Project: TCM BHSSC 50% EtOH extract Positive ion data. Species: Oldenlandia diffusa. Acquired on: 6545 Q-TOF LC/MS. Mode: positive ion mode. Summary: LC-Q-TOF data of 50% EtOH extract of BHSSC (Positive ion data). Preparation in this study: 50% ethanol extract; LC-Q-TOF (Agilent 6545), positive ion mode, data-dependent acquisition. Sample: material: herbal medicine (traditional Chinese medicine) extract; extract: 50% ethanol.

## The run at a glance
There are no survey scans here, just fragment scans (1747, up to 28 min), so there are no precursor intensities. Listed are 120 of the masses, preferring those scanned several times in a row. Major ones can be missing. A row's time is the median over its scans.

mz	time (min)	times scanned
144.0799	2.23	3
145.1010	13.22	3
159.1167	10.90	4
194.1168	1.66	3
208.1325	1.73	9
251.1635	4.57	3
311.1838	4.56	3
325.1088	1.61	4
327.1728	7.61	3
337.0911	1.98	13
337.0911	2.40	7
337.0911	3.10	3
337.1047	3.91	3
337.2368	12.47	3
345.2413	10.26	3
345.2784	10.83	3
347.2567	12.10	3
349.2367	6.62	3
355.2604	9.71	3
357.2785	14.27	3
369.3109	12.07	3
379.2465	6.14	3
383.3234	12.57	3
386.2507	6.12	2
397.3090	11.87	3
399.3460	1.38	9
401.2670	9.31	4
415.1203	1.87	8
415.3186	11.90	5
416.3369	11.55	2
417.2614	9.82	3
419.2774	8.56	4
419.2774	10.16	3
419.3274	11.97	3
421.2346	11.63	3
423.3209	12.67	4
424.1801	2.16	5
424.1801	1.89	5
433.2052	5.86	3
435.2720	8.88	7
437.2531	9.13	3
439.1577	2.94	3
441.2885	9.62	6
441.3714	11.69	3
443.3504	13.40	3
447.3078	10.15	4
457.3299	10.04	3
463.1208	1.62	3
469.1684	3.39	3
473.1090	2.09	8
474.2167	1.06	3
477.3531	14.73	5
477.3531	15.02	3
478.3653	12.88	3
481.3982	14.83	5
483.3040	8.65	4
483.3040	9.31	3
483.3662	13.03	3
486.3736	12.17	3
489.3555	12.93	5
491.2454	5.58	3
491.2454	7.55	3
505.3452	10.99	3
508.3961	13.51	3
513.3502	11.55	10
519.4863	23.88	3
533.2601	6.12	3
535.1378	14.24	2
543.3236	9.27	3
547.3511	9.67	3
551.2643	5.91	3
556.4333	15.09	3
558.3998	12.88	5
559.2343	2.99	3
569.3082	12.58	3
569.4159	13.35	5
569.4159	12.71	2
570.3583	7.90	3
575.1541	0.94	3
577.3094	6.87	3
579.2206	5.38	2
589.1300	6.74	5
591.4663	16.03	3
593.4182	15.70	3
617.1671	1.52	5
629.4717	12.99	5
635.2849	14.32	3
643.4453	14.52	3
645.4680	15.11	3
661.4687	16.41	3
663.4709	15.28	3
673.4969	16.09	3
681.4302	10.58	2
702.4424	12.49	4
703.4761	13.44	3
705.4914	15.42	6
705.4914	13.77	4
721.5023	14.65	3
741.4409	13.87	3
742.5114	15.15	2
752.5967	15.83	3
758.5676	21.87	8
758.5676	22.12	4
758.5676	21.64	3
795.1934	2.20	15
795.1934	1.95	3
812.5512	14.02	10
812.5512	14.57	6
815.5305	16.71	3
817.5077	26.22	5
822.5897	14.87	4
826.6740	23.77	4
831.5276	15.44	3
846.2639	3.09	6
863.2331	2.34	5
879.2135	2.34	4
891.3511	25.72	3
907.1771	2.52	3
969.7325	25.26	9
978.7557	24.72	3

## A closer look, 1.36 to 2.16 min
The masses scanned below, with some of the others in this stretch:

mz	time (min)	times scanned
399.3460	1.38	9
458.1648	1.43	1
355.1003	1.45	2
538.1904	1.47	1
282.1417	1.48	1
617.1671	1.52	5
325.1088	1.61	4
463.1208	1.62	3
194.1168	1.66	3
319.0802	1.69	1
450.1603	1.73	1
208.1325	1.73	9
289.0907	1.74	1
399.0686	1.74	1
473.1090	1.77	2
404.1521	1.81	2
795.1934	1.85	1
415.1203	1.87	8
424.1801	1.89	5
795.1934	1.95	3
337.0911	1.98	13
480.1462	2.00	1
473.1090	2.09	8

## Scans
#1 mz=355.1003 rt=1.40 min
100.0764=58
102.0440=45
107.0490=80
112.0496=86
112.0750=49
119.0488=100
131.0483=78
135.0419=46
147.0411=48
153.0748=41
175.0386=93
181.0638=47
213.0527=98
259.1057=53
Precursor loses C6H12O6 to 175.0386. Fragments with one fitting formula: 100.0764 C5H10NO+. No formula scored well. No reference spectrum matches.

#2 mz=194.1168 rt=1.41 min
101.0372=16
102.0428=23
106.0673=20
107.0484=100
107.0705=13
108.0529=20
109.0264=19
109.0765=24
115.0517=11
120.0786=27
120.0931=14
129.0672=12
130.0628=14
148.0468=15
Composition C11H16NO2+; not identified further. Some main peaks are unassigned, so the spectrum may be mixed.

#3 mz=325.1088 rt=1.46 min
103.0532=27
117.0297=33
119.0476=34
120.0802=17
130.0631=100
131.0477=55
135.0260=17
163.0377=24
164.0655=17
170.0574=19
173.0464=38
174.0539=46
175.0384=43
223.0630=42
Fragments with one fitting formula: 120.0802 C8H10N+. Possible markers: 120.0802 (phenylalanine immonium). No formula scored well. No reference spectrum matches.

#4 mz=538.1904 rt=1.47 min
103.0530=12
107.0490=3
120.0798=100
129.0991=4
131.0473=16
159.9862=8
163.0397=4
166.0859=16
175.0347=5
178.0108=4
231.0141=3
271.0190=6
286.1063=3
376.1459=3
Ion formula probably C25H32NO12+. Estimated probability 0.77.
Assigned peaks:
- 103.0530 = C8H7+
- 120.0798 = C8H10N+
- 131.0473 = C9H7O+
- 159.9862 = C4H2NO6+
- 166.0859 = C9H12NO2+

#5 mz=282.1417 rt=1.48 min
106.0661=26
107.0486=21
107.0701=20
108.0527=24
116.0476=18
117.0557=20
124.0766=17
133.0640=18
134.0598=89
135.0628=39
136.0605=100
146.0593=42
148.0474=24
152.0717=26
Fragments with one fitting formula: 124.0766 C7H10NO+, 107.0701 C4H11O3+. No formula scored well. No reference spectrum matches.

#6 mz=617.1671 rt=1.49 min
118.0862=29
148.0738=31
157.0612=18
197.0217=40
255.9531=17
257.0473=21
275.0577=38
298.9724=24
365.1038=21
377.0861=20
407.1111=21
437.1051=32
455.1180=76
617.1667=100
Ion formula probably C24H34NaO17+. Estimated probability 0.89.
Assigned peaks:
- 157.0612 = C9H10NaO+
- 257.0473 = C7H13O10+
- 275.0577 = C7H15O11+
- 377.0861 = C16H18NaO9+
- 437.1051 = C18H22NaO11+
- 617.1667 = C24H34NaO17+ (precursor)

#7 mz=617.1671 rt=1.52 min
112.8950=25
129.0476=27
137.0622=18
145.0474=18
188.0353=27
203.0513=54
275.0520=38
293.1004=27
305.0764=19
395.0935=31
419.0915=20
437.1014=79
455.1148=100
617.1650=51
Ion formula probably C24H34NaO17+. Estimated probability 0.51.
Assigned peaks:
- 145.0474 = C4H10NaO4+
- 203.0513 = C6H12NaO6+
- 419.0915 = C18H20NaO10+
- 437.1014 = C18H22NaO11+
- 455.1148 = C18H24NaO12+
- 617.1650 = C24H34NaO17+ (precursor)

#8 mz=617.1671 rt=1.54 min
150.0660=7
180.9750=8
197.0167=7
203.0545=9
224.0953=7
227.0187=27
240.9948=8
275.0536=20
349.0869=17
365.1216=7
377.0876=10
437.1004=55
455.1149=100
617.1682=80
Ion C24H34NaO17+, likely [M+Na]+ of C24H34O17; structure open. This scan alone may not settle the call. Estimated probability 0.91.
Assigned peaks:
- 203.0545 = C8H11O6+
- 227.0187 = C9H7O7+
- 240.9948 = C7H6NaO8+
- 349.0869 = C15H18NaO8+
- 437.1004 = C18H22NaO11+
- 455.1149 = C18H24NaO12+
- 617.1682 = C24H34NaO17+ (precursor)

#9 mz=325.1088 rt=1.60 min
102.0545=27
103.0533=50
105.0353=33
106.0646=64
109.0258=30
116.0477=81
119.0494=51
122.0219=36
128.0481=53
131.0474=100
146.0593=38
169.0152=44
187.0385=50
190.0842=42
Fragments with one fitting formula: 106.0646 C7H8N+, 102.0545 C4H8NO2+. No formula scored well. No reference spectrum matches.

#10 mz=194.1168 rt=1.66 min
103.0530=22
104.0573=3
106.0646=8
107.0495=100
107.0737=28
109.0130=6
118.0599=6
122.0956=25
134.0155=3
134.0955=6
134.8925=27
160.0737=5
Ion C11H16NO2+, likely [M+H]+ of C11H15NO2; structure open. Estimated probability 0.74.
Assigned peaks:
- 103.0530 = C8H7+ (loss of C3H9NO2)
- 106.0646 = C7H8N+ (loss of C4H8O2)
- 107.0495 = C7H7O+ (loss of C4H9NO)
- 122.0956 = C8H12N+ (loss of C3H4O2)
- 134.0955 = C9H12N+ (loss of C2H4O2)

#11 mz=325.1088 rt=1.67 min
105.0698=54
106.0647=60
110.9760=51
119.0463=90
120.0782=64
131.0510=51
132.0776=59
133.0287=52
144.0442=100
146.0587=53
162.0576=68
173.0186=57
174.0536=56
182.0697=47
Fragments with one fitting formula: 106.0647 C7H8N+, 105.0698 C8H9+. No formula scored well. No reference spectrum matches.

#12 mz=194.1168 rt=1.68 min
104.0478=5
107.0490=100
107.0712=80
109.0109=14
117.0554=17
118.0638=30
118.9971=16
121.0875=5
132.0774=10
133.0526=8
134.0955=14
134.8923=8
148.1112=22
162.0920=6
Ion C11H16NO2+, likely [M+H]+ of C11H15NO2; structure open. Estimated probability 0.83.
Assigned peaks:
- 104.0478 = C7H6N+ (loss of C4H10O2)
- 107.0490 = C7H7O+ (loss of C4H9NO)
- 118.0638 = C8H8N+ (loss of C3H8O2)
- 134.0955 = C9H12N+ (loss of C2H4O2)
- 148.1112 = C10H14N+ (loss of CH2O2)
- 162.0920 = C10H12NO+ (loss of CH4O)
Chance of each structure for C11H15NO2 [M+H]+:
- N-(2,6-dimethylphenyl)-2-hydroxypropanamide, Cc1cccc(C)c1NC(=O)C(C)O: 19%
- other: 81%

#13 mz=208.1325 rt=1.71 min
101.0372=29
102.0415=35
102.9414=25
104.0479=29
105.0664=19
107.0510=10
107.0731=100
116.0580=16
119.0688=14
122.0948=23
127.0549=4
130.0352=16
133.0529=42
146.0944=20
Ion formula probably C12H18NO2+. Estimated probability 0.68.
Assigned peaks:
- 101.0372 = C8H5+
- 104.0479 = C7H6N+
- 122.0948 = C8H12N+ (loss of C4H6O2)
- 127.0549 = C10H7+

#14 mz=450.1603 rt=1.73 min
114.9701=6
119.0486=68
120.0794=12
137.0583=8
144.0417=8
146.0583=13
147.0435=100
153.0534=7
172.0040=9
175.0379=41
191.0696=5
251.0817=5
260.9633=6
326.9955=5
Tentatively Asperulosidic acid, CC(=O)OCC1=CC(O)C2C(C(=O)O)=COC(OC3OC(CO)C(O)C(O)C3O)C12 or a related isomer (C18H24O12, [M+NH4]+). Estimated probability 0.68.
Assigned peaks:
- 119.0486 = C8H7O+
- 137.0583 = C8H9O2+
- 147.0435 = C9H7O2+
- 153.0534 = C8H9O3+
- 175.0379 = C10H7O3+
- 191.0696 = C11H11O3+
Chance of each structure for C18H24O12 [M+NH4]+:
- Asperulosidic acid, CC(=O)OCC1=CC(O)C2C(C(=O)O)=COC(OC3OC(CO)C(O)C(O)C3O)C12: 31%
- other: 69%

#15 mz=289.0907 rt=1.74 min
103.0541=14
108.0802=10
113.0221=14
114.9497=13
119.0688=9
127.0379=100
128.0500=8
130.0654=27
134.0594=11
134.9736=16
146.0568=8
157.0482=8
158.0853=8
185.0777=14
Precursor loses C6H10O5 to 127.0379. Fragments with one fitting formula: 119.0688 C5H11O3+, 108.0802 C7H10N+, 103.0541 C8H7+. No formula scored well. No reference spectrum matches.

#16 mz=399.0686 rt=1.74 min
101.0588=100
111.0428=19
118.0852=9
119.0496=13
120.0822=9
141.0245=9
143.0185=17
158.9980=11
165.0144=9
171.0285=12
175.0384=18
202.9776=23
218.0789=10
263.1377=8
Fragments with one fitting formula: 118.0852 C5H12NO2+. No formula scored well. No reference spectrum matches.

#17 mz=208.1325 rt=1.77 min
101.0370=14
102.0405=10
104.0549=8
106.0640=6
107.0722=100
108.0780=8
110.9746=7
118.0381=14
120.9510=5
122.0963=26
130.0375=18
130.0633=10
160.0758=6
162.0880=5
Ion formula probably C12H18NO2+. Estimated probability 0.87.
Assigned peaks:
- 101.0370 = C8H5+
- 106.0640 = C7H8N+
- 122.0963 = C8H12N+ (loss of C4H6O2)
- 130.0633 = C9H8N+
- 160.0758 = C10H10NO+

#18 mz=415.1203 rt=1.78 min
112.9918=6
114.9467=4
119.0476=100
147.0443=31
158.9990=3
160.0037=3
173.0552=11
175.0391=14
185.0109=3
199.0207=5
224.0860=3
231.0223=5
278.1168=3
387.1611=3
Ranked ion formulas (unconfirmed): C14H27N2O8S2+, score 0.10. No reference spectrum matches.

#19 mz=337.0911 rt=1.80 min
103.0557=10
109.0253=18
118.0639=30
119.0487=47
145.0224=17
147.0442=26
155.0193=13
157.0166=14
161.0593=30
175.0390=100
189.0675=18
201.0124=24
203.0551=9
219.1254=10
Ion formula probably C16H17O8+. This scan alone may not settle the call. Estimated probability 0.77.
Assigned peaks:
- 119.0487 = C8H7O+
- 147.0442 = C9H7O2+
- 161.0593 = C10H9O2+
- 175.0390 = C10H7O3+
- 189.0675 = C15H9+
- 203.0551 = C8H11O6+

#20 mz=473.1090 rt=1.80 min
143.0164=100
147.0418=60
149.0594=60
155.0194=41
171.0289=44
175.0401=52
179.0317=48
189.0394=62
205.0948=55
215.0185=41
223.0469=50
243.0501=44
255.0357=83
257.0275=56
No formula scored well. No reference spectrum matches.

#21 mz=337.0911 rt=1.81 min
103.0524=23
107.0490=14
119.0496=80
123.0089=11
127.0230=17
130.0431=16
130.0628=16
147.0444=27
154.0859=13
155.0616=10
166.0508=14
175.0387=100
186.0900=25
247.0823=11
Ion formula probably C16H17O8+. Estimated probability 0.59.
Assigned peaks:
- 103.0524 = C8H7+
- 107.0490 = C7H7O+
- 119.0496 = C8H7O+
- 147.0444 = C9H7O2+
- 175.0387 = C10H7O3+

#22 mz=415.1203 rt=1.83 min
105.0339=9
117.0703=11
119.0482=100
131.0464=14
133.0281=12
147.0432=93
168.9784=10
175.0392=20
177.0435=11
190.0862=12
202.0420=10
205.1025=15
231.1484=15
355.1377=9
Ranked ion formulas (unconfirmed): C18H24KN4O3S+, score 0.76. The first would be C18H24N4O3S as [M+K]+. Assuming C18H24KN4O3S+: fragment formulas: 355.1377 C18H24KN2O3+, 205.1025 C13H17S+, 190.0862 C11H12NO2+, 147.0432 C9H7O2+, 133.0281 C8H5O2+, 119.0482 C8H7O+, 117.0703 C9H9+, 105.0339 C7H5O+. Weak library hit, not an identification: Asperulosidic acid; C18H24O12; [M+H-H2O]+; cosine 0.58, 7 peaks.

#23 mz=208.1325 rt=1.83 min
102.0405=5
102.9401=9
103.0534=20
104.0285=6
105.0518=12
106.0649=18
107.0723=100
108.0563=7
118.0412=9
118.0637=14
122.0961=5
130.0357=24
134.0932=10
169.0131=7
Composition C12H18NO2+; not identified further. Estimated probability 0.98.
Assigned peaks:
- 103.0534 = C8H7+
- 106.0649 = C7H8N+
- 118.0637 = C8H8N+ (loss of C4H10O2)
- 122.0961 = C8H12N+ (loss of C4H6O2)

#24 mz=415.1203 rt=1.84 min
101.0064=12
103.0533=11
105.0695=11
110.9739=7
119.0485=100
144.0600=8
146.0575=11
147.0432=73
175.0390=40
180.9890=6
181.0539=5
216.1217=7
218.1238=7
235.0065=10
Fragments with one fitting formula: 105.0695 C8H9+. Ranked ion formulas (unconfirmed): C14H27N2O8S2+, score 0.19. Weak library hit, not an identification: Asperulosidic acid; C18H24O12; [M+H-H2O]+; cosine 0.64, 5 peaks.

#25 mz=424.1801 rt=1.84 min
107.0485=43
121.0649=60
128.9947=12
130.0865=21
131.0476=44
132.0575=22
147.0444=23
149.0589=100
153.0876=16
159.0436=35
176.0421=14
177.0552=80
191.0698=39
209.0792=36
Composition C17H30NO11+; not identified further. Estimated probability 0.98.
Assigned peaks:
- 107.0485 = C7H7O+
- 121.0649 = C8H9O+
- 131.0476 = C9H7O+
- 147.0444 = C9H7O2+
- 149.0589 = C9H9O2+
- 159.0436 = C10H7O2+
- 177.0552 = C10H9O3+
- 191.0698 = C11H11O3+
- 209.0792 = C11H13O4+

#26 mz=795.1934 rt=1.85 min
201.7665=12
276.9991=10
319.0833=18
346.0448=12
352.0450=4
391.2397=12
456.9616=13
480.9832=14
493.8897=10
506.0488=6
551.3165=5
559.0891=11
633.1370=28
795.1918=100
Ion formula probably C33H40NaO21+. Estimated probability 0.68.
Assigned peaks:
- 319.0833 = C9H19O12+
- 633.1370 = C27H30NaO16+
- 795.1918 = C33H40NaO21+ (precursor)

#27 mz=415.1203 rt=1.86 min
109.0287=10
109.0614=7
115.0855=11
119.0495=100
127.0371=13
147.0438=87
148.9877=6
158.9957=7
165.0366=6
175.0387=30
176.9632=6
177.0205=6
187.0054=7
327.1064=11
Fragments with one fitting formula: 115.0855 C5H11N2O+. No formula scored well. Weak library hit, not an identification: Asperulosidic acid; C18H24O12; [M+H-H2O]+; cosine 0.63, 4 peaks.

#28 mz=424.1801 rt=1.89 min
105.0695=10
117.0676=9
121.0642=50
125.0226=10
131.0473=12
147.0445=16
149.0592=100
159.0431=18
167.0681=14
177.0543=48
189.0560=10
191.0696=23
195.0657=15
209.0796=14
Ion C17H30NO11+, likely [M+NH4]+ of C17H26O11; structure open. Estimated probability 0.98.
Assigned peaks:
- 105.0695 = C8H9+
- 121.0642 = C8H9O+
- 125.0226 = C6H5O3+
- 131.0473 = C9H7O+
- 147.0445 = C9H7O2+
- 149.0592 = C9H9O2+
- 159.0431 = C10H7O2+
- 177.0543 = C10H9O3+
- 191.0696 = C11H11O3+
- 195.0657 = C10H11O4+
- 209.0796 = C11H13O4+
Chance of each structure for C17H26O11 [M+NH4]+:
- Ipolamiide, COC(=O)C1=COC(OC2OC(CO)C(O)C(O)C2O)C2C(C)(O)CCC12O: 6%
- Splendoside, COC(=O)C1=COC(OC2OC(CO)C(O)C(O)C2O)C2C1CCC2(O)CO: 5%
- 10-Hydroxyloganin, COC(=O)C1=COC(OC2OC(CO)C(O)C(O)C2O)C2C1CC(O)C2CO: 4%
- other: 85%

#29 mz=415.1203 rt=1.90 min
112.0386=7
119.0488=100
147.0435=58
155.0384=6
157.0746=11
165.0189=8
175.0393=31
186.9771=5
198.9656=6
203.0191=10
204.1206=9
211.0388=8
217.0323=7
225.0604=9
Ranked ion formulas (unconfirmed): C14H27N2O8S2+, score 0.09. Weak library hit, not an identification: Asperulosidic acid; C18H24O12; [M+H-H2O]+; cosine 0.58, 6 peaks.

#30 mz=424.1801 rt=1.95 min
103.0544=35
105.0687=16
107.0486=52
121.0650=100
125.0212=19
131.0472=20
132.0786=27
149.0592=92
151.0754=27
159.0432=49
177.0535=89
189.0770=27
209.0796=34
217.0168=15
Composition C17H30NO11+; not identified further. Estimated probability 0.99.
Assigned peaks:
- 103.0544 = C8H7+
- 105.0687 = C8H9+
- 107.0486 = C7H7O+
- 121.0650 = C8H9O+
- 149.0592 = C9H9O2+
- 151.0754 = C9H11O2+
- 159.0432 = C10H7O2+
- 177.0535 = C10H9O3+
- 209.0796 = C11H13O4+

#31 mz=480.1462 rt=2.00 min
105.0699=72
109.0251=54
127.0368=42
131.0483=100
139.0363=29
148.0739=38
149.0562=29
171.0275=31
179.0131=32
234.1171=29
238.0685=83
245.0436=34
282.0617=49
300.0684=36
Fragments with one fitting formula: 105.0699 C8H9+. No formula scored well. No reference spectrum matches.

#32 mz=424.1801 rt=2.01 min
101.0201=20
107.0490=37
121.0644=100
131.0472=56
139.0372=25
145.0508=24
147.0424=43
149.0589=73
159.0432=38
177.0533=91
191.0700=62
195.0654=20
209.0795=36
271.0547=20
Composition C17H30NO11+; not identified further. Estimated probability 0.98.
Assigned peaks:
- 107.0490 = C7H7O+
- 121.0644 = C8H9O+
- 131.0472 = C9H7O+
- 139.0372 = C7H7O3+
- 147.0424 = C9H7O2+
- 149.0589 = C9H9O2+
- 159.0432 = C10H7O2+
- 177.0533 = C10H9O3+
- 191.0700 = C11H11O3+
- 195.0654 = C10H11O4+
- 209.0795 = C11H13O4+

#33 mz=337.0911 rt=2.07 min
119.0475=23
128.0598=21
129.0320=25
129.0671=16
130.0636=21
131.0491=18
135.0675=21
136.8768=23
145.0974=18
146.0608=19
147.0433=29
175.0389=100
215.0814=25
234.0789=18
Ion C16H17O8+, likely [M+H]+ of C16H16O8; structure open.

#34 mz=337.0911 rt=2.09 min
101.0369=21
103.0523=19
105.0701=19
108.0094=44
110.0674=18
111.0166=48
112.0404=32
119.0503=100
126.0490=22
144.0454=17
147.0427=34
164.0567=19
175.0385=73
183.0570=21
Composition C16H17O8+; not identified further. This scan alone may not settle the call. Some main peaks are unassigned, so the spectrum may be mixed.

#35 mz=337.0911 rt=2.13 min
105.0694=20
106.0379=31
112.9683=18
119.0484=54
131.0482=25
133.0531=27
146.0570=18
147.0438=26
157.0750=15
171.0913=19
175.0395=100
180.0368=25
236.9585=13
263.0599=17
Ion formula probably C16H17O8+. Estimated probability 0.61.
Assigned peaks:
- 105.0694 = C8H9+
- 119.0484 = C8H7O+
- 131.0482 = C9H7O+
- 147.0438 = C9H7O2+
- 175.0395 = C10H7O3+

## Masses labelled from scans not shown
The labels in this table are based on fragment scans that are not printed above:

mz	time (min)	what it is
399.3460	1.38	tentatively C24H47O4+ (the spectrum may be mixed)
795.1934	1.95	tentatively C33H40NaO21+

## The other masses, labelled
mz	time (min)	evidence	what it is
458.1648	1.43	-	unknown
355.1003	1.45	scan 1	unknown
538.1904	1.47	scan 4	tentatively C25H32NO12+
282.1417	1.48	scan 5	unknown
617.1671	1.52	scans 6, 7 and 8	probably C24H34O17 [M+Na]+
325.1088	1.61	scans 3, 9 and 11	unknown
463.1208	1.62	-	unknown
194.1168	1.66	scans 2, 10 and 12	probably C11H15NO2 [M+H]+
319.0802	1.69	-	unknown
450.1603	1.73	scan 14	tentatively Asperulosidic acid or an isomer, C18H24O12 [M+NH4]+
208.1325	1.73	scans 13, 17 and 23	tentatively C12H18NO2+
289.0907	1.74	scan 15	unknown
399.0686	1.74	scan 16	unknown
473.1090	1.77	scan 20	unknown
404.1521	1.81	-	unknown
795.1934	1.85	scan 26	tentatively C33H40NaO21+
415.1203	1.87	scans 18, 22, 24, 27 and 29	unknown
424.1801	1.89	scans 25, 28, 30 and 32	probably C17H26O11 [M+NH4]+
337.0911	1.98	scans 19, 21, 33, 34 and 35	probably C16H16O8 [M+H]+
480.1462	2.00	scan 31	unknown
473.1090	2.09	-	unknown